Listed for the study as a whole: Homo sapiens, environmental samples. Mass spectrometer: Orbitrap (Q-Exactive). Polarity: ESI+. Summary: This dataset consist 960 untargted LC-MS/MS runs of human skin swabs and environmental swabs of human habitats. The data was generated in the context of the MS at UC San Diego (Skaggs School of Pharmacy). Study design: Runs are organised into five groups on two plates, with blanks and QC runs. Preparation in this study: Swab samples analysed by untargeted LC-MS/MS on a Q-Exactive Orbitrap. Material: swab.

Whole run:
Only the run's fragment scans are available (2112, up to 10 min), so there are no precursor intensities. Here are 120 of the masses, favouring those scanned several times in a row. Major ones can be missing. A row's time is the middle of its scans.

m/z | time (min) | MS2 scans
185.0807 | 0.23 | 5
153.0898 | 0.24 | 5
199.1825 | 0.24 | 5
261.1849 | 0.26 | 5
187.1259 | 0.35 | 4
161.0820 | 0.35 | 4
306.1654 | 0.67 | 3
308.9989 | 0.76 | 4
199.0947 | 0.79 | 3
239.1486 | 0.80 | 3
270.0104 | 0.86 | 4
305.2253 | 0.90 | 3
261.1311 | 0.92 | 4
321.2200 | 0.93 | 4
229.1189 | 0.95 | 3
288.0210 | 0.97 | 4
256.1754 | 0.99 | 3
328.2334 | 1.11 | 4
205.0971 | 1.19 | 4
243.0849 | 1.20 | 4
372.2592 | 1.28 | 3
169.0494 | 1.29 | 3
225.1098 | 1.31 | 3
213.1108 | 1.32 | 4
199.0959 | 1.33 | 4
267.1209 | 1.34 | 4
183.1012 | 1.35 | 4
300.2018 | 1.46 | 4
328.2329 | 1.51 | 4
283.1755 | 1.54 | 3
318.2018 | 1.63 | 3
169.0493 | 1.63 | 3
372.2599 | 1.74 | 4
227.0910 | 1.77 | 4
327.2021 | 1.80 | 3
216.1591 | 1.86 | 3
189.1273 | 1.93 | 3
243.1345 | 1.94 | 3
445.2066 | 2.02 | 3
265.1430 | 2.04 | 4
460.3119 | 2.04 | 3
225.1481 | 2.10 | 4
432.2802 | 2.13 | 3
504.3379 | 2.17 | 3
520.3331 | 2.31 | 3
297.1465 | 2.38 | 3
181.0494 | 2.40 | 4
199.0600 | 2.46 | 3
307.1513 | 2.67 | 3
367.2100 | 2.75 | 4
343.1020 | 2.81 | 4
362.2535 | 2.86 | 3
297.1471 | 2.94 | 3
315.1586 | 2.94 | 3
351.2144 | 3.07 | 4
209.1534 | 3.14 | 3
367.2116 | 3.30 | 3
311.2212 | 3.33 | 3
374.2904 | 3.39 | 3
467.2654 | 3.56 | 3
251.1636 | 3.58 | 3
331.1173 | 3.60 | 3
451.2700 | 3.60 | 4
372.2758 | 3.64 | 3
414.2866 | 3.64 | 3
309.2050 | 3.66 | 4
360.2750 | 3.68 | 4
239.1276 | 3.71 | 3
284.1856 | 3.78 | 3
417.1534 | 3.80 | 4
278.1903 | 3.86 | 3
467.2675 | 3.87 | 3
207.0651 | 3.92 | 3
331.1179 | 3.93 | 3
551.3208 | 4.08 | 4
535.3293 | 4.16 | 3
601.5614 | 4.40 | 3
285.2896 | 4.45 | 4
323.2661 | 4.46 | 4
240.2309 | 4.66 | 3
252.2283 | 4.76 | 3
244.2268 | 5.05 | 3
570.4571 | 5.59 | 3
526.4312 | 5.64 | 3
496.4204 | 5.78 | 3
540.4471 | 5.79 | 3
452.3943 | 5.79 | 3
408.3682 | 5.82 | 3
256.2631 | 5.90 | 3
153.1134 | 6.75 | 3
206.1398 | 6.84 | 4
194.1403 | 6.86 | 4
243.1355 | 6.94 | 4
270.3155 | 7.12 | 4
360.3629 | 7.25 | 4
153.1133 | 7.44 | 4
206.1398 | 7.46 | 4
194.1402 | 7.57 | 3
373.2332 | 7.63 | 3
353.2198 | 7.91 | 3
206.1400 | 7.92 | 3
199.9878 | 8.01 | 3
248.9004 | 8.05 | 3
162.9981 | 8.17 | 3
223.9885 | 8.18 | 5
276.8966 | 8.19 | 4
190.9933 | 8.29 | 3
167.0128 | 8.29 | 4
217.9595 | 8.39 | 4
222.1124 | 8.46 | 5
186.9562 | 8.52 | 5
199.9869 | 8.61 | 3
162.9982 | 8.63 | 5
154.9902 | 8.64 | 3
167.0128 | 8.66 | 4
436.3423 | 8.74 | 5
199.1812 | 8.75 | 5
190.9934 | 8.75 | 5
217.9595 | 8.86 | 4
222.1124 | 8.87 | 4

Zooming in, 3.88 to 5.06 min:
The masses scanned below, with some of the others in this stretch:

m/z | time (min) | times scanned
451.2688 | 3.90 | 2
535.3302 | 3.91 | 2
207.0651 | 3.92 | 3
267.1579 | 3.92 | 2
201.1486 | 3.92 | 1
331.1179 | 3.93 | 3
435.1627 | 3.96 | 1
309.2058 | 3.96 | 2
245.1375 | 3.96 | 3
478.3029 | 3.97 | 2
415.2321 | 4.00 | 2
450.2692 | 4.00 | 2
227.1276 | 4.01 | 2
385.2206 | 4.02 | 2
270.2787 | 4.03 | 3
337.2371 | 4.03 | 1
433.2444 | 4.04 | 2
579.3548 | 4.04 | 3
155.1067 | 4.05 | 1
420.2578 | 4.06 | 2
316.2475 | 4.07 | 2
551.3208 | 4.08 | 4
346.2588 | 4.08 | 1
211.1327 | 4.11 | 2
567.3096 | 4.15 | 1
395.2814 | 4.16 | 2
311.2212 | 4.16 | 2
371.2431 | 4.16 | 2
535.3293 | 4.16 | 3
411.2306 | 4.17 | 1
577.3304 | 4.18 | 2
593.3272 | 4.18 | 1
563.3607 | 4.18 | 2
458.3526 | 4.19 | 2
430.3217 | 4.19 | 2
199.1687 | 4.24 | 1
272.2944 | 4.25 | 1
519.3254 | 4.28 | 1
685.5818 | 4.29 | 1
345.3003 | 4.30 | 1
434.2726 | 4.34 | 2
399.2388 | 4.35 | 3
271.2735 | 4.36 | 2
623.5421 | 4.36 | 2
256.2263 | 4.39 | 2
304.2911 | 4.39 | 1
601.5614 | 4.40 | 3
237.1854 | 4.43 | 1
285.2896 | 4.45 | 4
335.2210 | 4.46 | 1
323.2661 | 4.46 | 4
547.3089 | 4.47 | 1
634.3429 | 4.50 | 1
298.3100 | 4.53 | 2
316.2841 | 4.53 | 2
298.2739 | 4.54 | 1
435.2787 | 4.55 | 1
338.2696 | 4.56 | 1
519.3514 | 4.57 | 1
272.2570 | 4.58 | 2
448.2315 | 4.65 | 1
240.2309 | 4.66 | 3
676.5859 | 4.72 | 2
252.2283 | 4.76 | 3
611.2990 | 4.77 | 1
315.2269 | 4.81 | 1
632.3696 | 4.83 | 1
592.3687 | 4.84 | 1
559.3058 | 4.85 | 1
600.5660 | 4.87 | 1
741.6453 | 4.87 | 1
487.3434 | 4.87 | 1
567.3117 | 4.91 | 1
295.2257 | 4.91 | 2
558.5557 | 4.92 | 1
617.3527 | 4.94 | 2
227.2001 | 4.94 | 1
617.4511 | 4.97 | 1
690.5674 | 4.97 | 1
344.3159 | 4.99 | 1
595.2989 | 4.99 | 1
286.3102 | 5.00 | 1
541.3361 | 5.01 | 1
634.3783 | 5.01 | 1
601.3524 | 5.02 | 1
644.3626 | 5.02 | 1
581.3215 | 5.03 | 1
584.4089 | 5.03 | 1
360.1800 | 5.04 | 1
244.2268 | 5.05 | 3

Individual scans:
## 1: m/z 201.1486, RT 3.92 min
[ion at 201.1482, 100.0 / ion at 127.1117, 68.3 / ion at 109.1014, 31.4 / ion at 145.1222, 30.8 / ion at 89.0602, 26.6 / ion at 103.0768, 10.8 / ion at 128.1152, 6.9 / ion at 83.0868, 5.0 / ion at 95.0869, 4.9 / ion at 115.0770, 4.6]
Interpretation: Composition C11H21O3+; not identified further. This scan alone may not settle the call.
Annotated peaks:
- 201.1482: precursor
- 145.1222: C8H17O2+ loss of C3H4O
- 127.1117: C8H15O+ loss of C3H6O2
- 109.1014: C8H13+ loss of C3H8O3

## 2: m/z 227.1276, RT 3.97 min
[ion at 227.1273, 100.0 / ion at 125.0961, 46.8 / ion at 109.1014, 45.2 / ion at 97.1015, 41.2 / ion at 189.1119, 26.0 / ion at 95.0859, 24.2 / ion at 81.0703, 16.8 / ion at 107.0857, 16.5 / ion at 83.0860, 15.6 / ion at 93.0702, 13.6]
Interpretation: Composition C12H19O4+; not identified further. Possibly formed in the source.
Annotated peaks:
- 227.1273: precursor
- 189.1119: C9H17O4+ loss of C3H2
- 125.0961: C8H13O+ loss of C4H6O3
- 109.1014: C8H13+ loss of C4H6O4
- 107.0857: C8H11+ loss of C4H8O4
- 97.1015: C7H13+ loss of C5H6O4
- 95.0859: C7H11+ loss of C5H8O4
- 93.0702: C7H9+ loss of C5H10O4
- 83.0860: C6H11+ loss of C6H8O4
- 81.0703: C6H9+ loss of C6H10O4

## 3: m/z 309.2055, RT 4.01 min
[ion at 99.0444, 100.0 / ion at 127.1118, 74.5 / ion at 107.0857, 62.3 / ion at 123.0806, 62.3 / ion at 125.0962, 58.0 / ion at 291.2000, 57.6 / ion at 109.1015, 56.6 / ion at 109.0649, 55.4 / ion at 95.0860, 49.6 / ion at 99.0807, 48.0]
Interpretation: Composition C18H29O4+; not identified further.
Annotated peaks:
- 127.1118: C8H15O+ loss of C10H14O3
- 125.0962: C8H13O+ loss of C10H16O3
- 123.0806: C8H11O+ loss of C10H18O3
- 109.1015: C8H13+
- 109.0649: C7H9O+
- 107.0857: C8H11+
- 99.0807: C6H11O+
- 99.0444: C5H7O2+
- 95.0860: C7H11+

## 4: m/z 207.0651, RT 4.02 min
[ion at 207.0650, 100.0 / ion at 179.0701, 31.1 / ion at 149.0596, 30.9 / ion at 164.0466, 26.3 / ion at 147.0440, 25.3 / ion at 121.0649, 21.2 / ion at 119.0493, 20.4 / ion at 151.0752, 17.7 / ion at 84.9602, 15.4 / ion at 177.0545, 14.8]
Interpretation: Composition C11H11O4+; not identified further.
Annotated peaks:
- 207.0650: precursor
- 179.0701: C10H11O3+ loss of CO
- 177.0545: C10H9O3+ loss of CH2O
- 164.0466: C9H8O3+•
- 151.0752: C9H11O2+ loss of C2O2
- 149.0596: C9H9O2+ loss of C2H2O2
- 147.0440: C9H7O2+ loss of C2H4O2
- 121.0649: C8H9O+ loss of C3H2O3
- 119.0493: C8H7O+ loss of C3H4O3

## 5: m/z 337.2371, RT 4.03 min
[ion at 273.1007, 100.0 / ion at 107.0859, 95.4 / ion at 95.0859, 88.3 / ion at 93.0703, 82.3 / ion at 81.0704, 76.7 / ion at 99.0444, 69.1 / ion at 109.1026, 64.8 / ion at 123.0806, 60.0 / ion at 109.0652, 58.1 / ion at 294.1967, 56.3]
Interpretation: Composition C20H33O4+; not identified further.

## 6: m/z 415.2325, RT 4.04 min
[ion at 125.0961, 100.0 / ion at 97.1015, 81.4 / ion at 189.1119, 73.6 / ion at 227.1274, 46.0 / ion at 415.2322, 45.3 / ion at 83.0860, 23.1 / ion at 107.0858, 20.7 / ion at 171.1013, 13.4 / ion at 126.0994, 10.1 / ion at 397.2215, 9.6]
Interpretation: Composition C21H35O8+; not identified further.
Annotated peaks:
- 415.2322: precursor
- 397.2215: C21H33O7+ loss of H2O
- 227.1274: C12H19O4+ loss of C9H16O4
- 189.1119: C9H17O4+
- 171.1013: C9H15O3+
- 125.0961: C8H13O+
- 107.0858: C8H11+
- 97.1015: C7H13+
- 83.0860: C6H11+

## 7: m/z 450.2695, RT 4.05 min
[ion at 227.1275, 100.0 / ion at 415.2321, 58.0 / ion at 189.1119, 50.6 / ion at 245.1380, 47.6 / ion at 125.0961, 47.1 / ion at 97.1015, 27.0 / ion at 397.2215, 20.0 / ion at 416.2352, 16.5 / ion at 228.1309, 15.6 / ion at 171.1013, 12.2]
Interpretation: Ion formula probably C21H40NO9+.
Annotated peaks:
- 415.2321: C21H35O8+ loss of H2O + NH3
- 397.2215: C21H33O7+ loss of 2 H2O + NH3
- 245.1380: C12H21O5+
- 227.1275: C12H19O4+
- 189.1119: C9H17O4+
- 171.1013: C9H15O3+
- 125.0961: C8H13O+
- 97.1015: C7H13+

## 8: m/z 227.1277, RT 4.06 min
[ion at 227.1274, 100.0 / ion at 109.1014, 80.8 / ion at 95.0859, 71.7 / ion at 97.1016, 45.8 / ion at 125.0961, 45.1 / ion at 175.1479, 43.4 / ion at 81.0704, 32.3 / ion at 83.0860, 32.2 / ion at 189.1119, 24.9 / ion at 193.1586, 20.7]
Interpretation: Composition C12H19O4+; not identified further. Possibly formed in the source.
Annotated peaks:
- 227.1274: precursor
- 189.1119: C9H17O4+ loss of C3H2
- 125.0961: C8H13O+ loss of C4H6O3
- 109.1014: C8H13+ loss of C4H6O4
- 97.1016: C7H13+ loss of C5H6O4
- 95.0859: C7H11+ loss of C5H8O4
- 83.0860: C6H11+ loss of C6H8O4
- 81.0704: C6H9+ loss of C6H10O4

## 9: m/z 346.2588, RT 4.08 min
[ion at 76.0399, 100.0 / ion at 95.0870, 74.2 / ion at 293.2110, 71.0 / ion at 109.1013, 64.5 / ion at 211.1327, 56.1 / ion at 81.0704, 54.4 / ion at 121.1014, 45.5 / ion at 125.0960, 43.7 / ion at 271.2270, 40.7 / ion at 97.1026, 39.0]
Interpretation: Likely formula C18H35NO5 ([M+H]+, ion C18H36NO5+).

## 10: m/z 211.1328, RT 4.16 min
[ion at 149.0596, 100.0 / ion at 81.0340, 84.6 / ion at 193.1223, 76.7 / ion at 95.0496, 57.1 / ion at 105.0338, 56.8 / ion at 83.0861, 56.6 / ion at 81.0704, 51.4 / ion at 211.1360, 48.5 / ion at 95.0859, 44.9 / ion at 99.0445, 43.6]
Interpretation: Composition C12H19O3+; not identified further.
Annotated peaks:
- 193.1223: C12H17O2+ loss of H2O
- 149.0596: C9H9O2+
- 105.0338: C7H5O+
- 99.0445: C5H7O2+ loss of C7H12O
- 95.0859: C7H11+ loss of C5H8O3
- 95.0496: C6H7O+ loss of C6H12O2
- 83.0861: C6H11+ loss of C6H8O3
- 81.0704: C6H9+ loss of C6H10O3
- 81.0340: C5H5O+ loss of C7H14O2

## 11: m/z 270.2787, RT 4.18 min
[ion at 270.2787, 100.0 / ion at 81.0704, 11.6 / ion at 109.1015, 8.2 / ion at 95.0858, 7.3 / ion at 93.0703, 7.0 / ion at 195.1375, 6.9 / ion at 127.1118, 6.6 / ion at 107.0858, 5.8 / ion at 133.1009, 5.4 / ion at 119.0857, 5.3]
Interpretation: Ion formula probably C17H36NO+.

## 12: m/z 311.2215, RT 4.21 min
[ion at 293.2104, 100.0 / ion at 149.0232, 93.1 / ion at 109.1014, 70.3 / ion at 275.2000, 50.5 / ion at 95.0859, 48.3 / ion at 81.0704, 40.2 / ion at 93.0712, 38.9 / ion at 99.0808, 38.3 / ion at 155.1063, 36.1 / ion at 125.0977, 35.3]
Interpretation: Composition C18H31O4+; not identified further.
Annotated peaks:
- 293.2104: C18H29O3+ loss of H2O
- 275.2000: C18H27O2+ loss of 2 H2O
- 155.1063: C9H15O2+ loss of C9H16O2
- 109.1014: C8H13+
- 99.0808: C6H11O+
- 95.0859: C7H11+
- 81.0704: C6H9+

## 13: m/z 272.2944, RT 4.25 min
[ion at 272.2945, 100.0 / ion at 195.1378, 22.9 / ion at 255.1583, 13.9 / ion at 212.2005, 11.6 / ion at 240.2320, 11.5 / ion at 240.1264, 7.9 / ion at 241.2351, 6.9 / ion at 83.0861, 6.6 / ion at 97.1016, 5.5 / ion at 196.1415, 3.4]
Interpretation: Ion formula probably C17H38NO+. This spectrum alone may not be enough to confirm it.

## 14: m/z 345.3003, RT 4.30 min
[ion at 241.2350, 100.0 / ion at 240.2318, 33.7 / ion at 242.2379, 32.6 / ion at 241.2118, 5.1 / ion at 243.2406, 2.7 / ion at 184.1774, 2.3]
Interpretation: Ion formula probably C19H39N2O3+. The selected precursor is its M+2 isotope peak.

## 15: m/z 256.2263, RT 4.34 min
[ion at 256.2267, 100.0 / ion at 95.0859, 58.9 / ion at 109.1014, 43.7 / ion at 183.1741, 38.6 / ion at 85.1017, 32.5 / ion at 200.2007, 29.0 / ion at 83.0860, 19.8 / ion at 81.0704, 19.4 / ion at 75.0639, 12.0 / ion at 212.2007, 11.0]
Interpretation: Composition C15H30NO2+; not identified further.
Annotated peaks:
- 256.2267: precursor
- 212.2007: C13H26NO+ loss of C2H4O
- 200.2007: C12H26NO+ loss of C3H4O
- 183.1741: C12H23O+ loss of C3H7NO
- 109.1014: C8H13+ loss of C7H17NO2
- 95.0859: C7H11+ loss of C8H19NO2
- 85.1017: C6H13+ loss of C9H17NO2
- 83.0860: C6H11+ loss of C9H19NO2
- 81.0704: C6H9+ loss of C9H21NO2

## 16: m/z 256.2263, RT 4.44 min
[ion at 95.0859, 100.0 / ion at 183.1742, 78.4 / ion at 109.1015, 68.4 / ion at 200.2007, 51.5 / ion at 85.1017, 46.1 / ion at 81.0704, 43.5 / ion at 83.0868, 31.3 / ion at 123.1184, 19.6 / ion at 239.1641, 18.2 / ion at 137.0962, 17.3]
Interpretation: Tentative formulas, best first: C15H30NO2+, score 0.61. Top candidate: [M+H]+ of C15H29NO2. Under C15H30NO2+: fragments: 200.2007 C12H26NO+, 183.1742 C12H23O+, 137.0962 C9H13O+, 109.1015 C8H13+, 95.0859 C7H11+, 85.1017 C6H13+, 81.0704 C6H9+.

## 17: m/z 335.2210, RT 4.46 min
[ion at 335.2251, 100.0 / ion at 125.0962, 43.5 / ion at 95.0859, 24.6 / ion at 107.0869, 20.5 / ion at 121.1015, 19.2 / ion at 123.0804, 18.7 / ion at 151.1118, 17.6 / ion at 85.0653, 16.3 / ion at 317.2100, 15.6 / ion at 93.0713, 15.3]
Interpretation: Mass differences fit H2O to 317.2100. Small ions: 151.1118 C10H15O+, 125.0962 C8H13O+, 123.0804 C8H11O+, 121.1015 C9H13+, 95.0859 C7H11+, 85.0653 C5H9O+.

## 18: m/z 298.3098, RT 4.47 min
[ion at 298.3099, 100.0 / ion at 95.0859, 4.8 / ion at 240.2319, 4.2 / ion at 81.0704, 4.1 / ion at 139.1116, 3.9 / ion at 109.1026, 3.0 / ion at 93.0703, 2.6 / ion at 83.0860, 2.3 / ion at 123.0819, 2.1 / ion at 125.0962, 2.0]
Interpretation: Ion formula probably C19H40NO+. This scan alone may not settle the call.

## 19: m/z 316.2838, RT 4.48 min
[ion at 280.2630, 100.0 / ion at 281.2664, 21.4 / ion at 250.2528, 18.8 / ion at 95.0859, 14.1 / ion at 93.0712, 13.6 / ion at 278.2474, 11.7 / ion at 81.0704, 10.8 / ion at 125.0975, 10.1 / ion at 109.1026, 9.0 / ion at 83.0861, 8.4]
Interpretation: Likely formula C18H37NO3 ([M+H]+, ion C18H38NO3+).
Annotated peaks:
- 280.2630: C18H34NO+ loss of 2 H2O
- 250.2528: C17H32N+
- 95.0859: C7H11+
- 83.0861: C6H11+
- 81.0704: C6H9+

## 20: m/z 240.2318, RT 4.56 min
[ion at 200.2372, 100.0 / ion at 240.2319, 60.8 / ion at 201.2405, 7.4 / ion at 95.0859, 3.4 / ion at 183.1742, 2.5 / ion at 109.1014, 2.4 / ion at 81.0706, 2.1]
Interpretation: Ion formula probably C15H30NO+.

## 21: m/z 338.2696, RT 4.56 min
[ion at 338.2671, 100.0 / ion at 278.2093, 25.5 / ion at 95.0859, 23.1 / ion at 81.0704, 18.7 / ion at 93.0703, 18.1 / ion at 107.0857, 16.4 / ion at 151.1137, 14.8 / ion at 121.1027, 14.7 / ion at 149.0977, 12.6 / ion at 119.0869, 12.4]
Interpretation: Small ions: 107.0857 C8H11+, 95.0859 C7H11+, 93.0703 C7H9+, 81.0704 C6H9+.

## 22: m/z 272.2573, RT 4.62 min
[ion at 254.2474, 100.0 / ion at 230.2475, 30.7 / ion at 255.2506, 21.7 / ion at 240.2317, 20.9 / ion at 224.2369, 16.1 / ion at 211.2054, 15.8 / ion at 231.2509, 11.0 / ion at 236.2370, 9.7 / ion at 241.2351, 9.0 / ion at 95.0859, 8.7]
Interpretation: Ion formula probably C16H34NO2+.
Annotated peaks:
- 254.2474: C16H32NO+ loss of H2O
- 240.2317: C15H30NO+ loss of CH4O
- 236.2370: C16H30N+ loss of 2 H2O
- 230.2475: C14H32NO+ loss of C2H2O
- 224.2369: C15H30N+ loss of CH4O2
- 211.2054: C14H27O+ loss of C2H7NO
- 95.0859: C7H11+

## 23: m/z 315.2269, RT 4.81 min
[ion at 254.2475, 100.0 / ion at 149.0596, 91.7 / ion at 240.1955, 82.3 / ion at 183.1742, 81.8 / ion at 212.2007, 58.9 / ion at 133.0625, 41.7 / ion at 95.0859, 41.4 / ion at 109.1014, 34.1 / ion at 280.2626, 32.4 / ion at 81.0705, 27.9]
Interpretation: Likely formula C16H30N2O4 ([M+H]+, ion C16H31N2O4+). Class: Carboxylic acids and derivatives.
Ranked candidates for C16H30N2O4 [M+H]+:
- 2-[[2-(dodecanoylamino)acetyl]amino]acetic acid, CCCCCCCCCCCC(=O)NCC(=O)NCC(=O)O, p=0.44
- none of these, p=0.56
Annotated peaks:
- 240.1955: C14H26NO2+ loss of C2H5NO2
- 212.2007: C13H26NO+ loss of C3H5NO3
- 183.1742: C12H23O+ loss of C4H8N2O3
- 149.0596: C9H9O2+
- 109.1014: C8H13+
- 95.0859: C7H11+
- 81.0705: C6H9+

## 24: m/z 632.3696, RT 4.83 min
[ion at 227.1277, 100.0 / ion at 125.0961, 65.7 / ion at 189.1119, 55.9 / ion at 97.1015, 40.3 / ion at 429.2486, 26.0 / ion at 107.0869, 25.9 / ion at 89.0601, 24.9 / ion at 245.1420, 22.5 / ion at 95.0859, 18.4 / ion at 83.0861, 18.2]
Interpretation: Small ions: 125.0961 C8H13O+, 97.1015 C7H13+, 95.0859 C7H11+, 89.0601 C4H9O2+, 83.0861 C6H11+.

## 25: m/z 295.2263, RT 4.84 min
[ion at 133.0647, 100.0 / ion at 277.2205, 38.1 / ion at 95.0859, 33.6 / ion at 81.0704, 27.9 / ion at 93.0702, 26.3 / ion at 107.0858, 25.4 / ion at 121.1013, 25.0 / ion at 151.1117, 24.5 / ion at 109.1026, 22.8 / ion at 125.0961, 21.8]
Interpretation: Likely formula C18H30O3 ([M+H]+, ion C18H31O3+).
Annotated peaks:
- 151.1117: C10H15O+ loss of C8H16O2
- 133.0647: C9H9O+
- 125.0961: C8H13O+ loss of C10H18O2
- 121.1013: C9H13+ loss of C9H18O3
- 107.0858: C8H11+ loss of C10H20O3
- 95.0859: C7H11+
- 93.0702: C7H9+
- 81.0704: C6H9+

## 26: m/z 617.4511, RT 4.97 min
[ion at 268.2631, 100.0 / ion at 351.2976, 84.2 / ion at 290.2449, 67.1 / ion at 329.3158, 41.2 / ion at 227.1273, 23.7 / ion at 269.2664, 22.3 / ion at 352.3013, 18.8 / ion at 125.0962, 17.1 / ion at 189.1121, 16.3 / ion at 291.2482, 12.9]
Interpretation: Small ions: 125.0962 C8H13O+.

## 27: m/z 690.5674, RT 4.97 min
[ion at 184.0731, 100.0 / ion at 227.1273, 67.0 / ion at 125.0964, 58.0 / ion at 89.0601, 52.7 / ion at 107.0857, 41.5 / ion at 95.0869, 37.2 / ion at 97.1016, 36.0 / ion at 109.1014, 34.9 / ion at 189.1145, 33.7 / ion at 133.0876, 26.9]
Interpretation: Small ions: 125.0964 C8H13O+, 109.1014 C8H13+, 107.0857 C8H11+, 97.1016 C7H13+, 89.0601 C4H9O2+.

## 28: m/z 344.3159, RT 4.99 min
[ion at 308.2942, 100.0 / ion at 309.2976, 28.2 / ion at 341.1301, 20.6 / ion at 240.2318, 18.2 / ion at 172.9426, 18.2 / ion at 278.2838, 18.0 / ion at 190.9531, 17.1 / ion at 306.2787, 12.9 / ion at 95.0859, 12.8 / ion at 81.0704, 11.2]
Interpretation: Likely formula C20H41NO3 ([M+H]+, ion C20H42NO3+).
Annotated peaks:
- 308.2942: C20H38NO+ loss of 2 H2O
- 278.2838: C19H36N+
- 240.2318: C15H30NO+ loss of C5H12O2
- 95.0859: C7H11+
- 81.0704: C6H9+

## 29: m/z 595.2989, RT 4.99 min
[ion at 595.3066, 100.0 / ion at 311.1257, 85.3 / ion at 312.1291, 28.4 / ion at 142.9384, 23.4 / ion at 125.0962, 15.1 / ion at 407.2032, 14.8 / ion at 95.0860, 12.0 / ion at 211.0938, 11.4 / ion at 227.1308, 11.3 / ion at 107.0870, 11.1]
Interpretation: Small ions: 125.0962 C8H13O+, 95.0860 C7H11+.

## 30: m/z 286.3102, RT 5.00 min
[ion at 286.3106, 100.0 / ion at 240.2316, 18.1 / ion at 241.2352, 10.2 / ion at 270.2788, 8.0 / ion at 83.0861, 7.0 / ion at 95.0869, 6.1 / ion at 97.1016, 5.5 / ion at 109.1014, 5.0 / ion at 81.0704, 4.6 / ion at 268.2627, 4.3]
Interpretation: Composition C18H40NO+; not identified further. This scan alone may not settle the call.

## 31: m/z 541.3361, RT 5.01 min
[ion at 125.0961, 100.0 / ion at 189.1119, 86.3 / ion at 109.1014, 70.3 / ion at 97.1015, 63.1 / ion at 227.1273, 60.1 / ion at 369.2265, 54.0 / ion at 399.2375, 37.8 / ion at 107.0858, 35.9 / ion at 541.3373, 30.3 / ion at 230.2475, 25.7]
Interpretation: Tentative formulas, best first: C29H49O9+, score 0.78. Under C29H49O9+: fragment formulas: 399.2375 C21H35O7+, 369.2265 C20H33O6+, 227.1273 C12H19O4+, 189.1119 C9H17O4+, 125.0961 C8H13O+, 109.1014 C8H13+, 107.0858 C8H11+, 97.1015 C7H13+.

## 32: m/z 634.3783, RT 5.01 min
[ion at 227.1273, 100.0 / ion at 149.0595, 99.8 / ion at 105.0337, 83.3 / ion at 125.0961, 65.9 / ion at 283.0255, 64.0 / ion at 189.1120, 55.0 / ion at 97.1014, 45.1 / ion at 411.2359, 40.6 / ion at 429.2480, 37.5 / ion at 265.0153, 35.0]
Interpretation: Ion formula probably C31H56NO12+. This scan alone may not settle the call.
Annotated peaks:
- 429.2480: C22H37O8+
- 411.2359: C22H35O7+
- 227.1273: C12H19O4+
- 189.1120: C9H17O4+
- 149.0595: C9H9O2+
- 125.0961: C8H13O+
- 105.0337: C7H5O+
- 97.1014: C7H13+

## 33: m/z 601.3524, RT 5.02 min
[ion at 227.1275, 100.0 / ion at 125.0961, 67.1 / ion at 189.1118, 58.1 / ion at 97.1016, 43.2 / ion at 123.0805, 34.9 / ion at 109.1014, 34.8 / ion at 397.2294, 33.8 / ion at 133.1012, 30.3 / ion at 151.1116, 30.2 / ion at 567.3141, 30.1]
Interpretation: Ion formula probably C38H49O6+. This ion alone may not settle the call.
Annotated peaks:
- 227.1275: C12H19O4+
- 189.1118: C9H17O4+
- 151.1116: C10H15O+
- 133.1012: C10H13+
- 125.0961: C8H13O+
- 123.0805: C8H11O+
- 109.1014: C8H13+
- 97.1016: C7H13+

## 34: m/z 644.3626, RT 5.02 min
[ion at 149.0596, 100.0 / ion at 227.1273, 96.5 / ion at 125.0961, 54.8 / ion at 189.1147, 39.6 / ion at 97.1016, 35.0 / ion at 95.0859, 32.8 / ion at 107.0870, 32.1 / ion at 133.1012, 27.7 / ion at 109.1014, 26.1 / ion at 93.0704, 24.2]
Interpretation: Ion formula probably C32H54NO12+.
Annotated peaks:
- 227.1273: C12H19O4+
- 189.1147: C12H15NO+•
- 149.0596: C9H9O2+
- 133.1012: C10H13+
- 125.0961: C8H13O+
- 109.1014: C8H13+
- 97.1016: C7H13+
- 95.0859: C7H11+
- 93.0704: C7H9+

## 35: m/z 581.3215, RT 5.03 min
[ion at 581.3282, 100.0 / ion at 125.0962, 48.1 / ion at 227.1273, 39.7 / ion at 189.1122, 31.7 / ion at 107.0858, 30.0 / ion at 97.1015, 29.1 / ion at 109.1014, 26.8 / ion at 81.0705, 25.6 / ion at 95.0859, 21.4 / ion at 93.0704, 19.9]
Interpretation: Small ions: 125.0962 C8H13O+, 109.1014 C8H13+, 107.0858 C8H11+, 97.1015 C7H13+, 95.0859 C7H11+, 93.0704 C7H9+, 81.0705 C6H9+. Tentative formulas, best first: C33H45N2O7+, score 0.31.

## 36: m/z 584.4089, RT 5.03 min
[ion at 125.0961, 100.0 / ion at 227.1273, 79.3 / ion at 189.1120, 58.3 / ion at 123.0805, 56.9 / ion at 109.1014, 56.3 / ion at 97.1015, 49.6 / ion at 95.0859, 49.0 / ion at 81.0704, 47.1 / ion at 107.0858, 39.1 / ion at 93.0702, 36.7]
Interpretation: Small ions: 125.0961 C8H13O+, 123.0805 C8H11O+, 109.1014 C8H13+, 107.0858 C8H11+, 97.1015 C7H13+, 95.0859 C7H11+, 93.0702 C7H9+, 81.0704 C6H9+.

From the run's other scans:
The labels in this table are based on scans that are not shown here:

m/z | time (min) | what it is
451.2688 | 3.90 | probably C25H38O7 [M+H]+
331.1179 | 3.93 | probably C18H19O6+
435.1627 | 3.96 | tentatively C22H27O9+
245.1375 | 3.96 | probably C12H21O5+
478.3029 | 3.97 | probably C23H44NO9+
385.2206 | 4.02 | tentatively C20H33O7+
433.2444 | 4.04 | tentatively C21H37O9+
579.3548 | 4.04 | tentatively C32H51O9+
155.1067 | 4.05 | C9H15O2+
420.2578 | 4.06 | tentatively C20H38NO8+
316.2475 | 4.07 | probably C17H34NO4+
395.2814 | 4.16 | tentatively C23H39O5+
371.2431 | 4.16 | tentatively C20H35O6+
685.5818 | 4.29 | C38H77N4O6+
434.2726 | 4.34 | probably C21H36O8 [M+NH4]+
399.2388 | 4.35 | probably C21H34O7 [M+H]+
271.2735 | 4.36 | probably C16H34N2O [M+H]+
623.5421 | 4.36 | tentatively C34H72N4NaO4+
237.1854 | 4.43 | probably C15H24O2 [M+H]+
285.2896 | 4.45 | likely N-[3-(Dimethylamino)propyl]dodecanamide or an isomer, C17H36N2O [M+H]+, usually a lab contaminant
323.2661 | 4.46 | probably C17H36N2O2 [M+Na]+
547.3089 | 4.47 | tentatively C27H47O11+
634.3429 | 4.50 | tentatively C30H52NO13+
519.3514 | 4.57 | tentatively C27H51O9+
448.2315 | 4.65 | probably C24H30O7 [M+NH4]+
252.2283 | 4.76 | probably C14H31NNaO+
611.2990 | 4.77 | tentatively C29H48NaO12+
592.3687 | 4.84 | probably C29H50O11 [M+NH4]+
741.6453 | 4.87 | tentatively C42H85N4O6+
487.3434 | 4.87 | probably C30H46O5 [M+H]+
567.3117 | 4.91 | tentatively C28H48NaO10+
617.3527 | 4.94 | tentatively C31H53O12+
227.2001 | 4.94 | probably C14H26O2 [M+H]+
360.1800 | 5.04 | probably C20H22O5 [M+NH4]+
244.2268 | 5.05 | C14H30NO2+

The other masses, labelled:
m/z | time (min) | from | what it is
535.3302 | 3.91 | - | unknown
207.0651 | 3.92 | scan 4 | C11H11O4+
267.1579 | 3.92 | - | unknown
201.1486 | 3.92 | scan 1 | probably C11H21O3+
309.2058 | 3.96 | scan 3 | C18H29O4+
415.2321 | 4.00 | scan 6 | C21H35O8+
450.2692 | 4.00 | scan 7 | tentatively C21H40NO9+
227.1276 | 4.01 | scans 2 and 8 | C12H19O4+
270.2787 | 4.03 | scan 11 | tentatively C17H36NO+
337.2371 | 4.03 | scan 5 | probably C20H33O4+
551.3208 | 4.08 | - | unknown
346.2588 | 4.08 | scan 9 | probably C18H35NO5 [M+H]+
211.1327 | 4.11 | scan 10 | C12H19O3+
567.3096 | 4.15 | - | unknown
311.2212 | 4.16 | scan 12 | C18H31O4+
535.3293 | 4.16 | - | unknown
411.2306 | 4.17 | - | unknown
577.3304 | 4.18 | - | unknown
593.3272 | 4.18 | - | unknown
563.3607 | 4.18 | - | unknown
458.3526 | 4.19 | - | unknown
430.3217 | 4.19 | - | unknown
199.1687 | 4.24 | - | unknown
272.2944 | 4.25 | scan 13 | tentatively C17H38NO+
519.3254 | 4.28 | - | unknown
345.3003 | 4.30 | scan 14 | perhaps an isotope peak of C19H39N2O3+
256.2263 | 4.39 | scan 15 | C15H30NO2+
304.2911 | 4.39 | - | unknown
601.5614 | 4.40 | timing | probably [2M+H]+ of the molecule that gives 323.2661 (C17H36N2O2)
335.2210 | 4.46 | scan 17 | unknown
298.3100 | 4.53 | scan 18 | tentatively C19H40NO+
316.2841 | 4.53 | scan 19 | probably C18H37NO3 [M+H]+
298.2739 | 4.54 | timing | probably [M+H-H2O]+ of the molecule that gives 316.2841 (C18H37NO3)
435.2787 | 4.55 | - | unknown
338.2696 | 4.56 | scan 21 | unknown
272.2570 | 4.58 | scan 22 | tentatively C16H34NO2+
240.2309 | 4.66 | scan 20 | tentatively C15H30NO+
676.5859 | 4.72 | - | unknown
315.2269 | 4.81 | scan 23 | probably C16H30N2O4 [M+H]+
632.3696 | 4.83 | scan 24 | unknown
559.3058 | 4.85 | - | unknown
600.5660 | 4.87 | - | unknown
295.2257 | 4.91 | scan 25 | probably C18H30O3 [M+H]+
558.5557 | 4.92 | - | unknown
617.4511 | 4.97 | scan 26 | unknown
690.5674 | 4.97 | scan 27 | unknown
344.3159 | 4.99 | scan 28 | probably C20H41NO3 [M+H]+
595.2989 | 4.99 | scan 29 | unknown
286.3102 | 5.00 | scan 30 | probably C18H40NO+
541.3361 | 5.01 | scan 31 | unknown
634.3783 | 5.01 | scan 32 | tentatively C31H56NO12+
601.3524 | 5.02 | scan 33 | tentatively C38H49O6+
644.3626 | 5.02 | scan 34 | tentatively C32H54NO12+
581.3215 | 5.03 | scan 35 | unknown
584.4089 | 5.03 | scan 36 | unknown

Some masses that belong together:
- At 4.46 min, 2 masses probably come from one molecule, C17H36N2O2: 323.2661 [M+Na]+ and 601.5614 [2M+H]+.
- At 4.53 min, 2 masses probably come from one molecule, C18H37NO3: 316.2841 [M+H]+ and 298.2739 [M+H-H2O]+.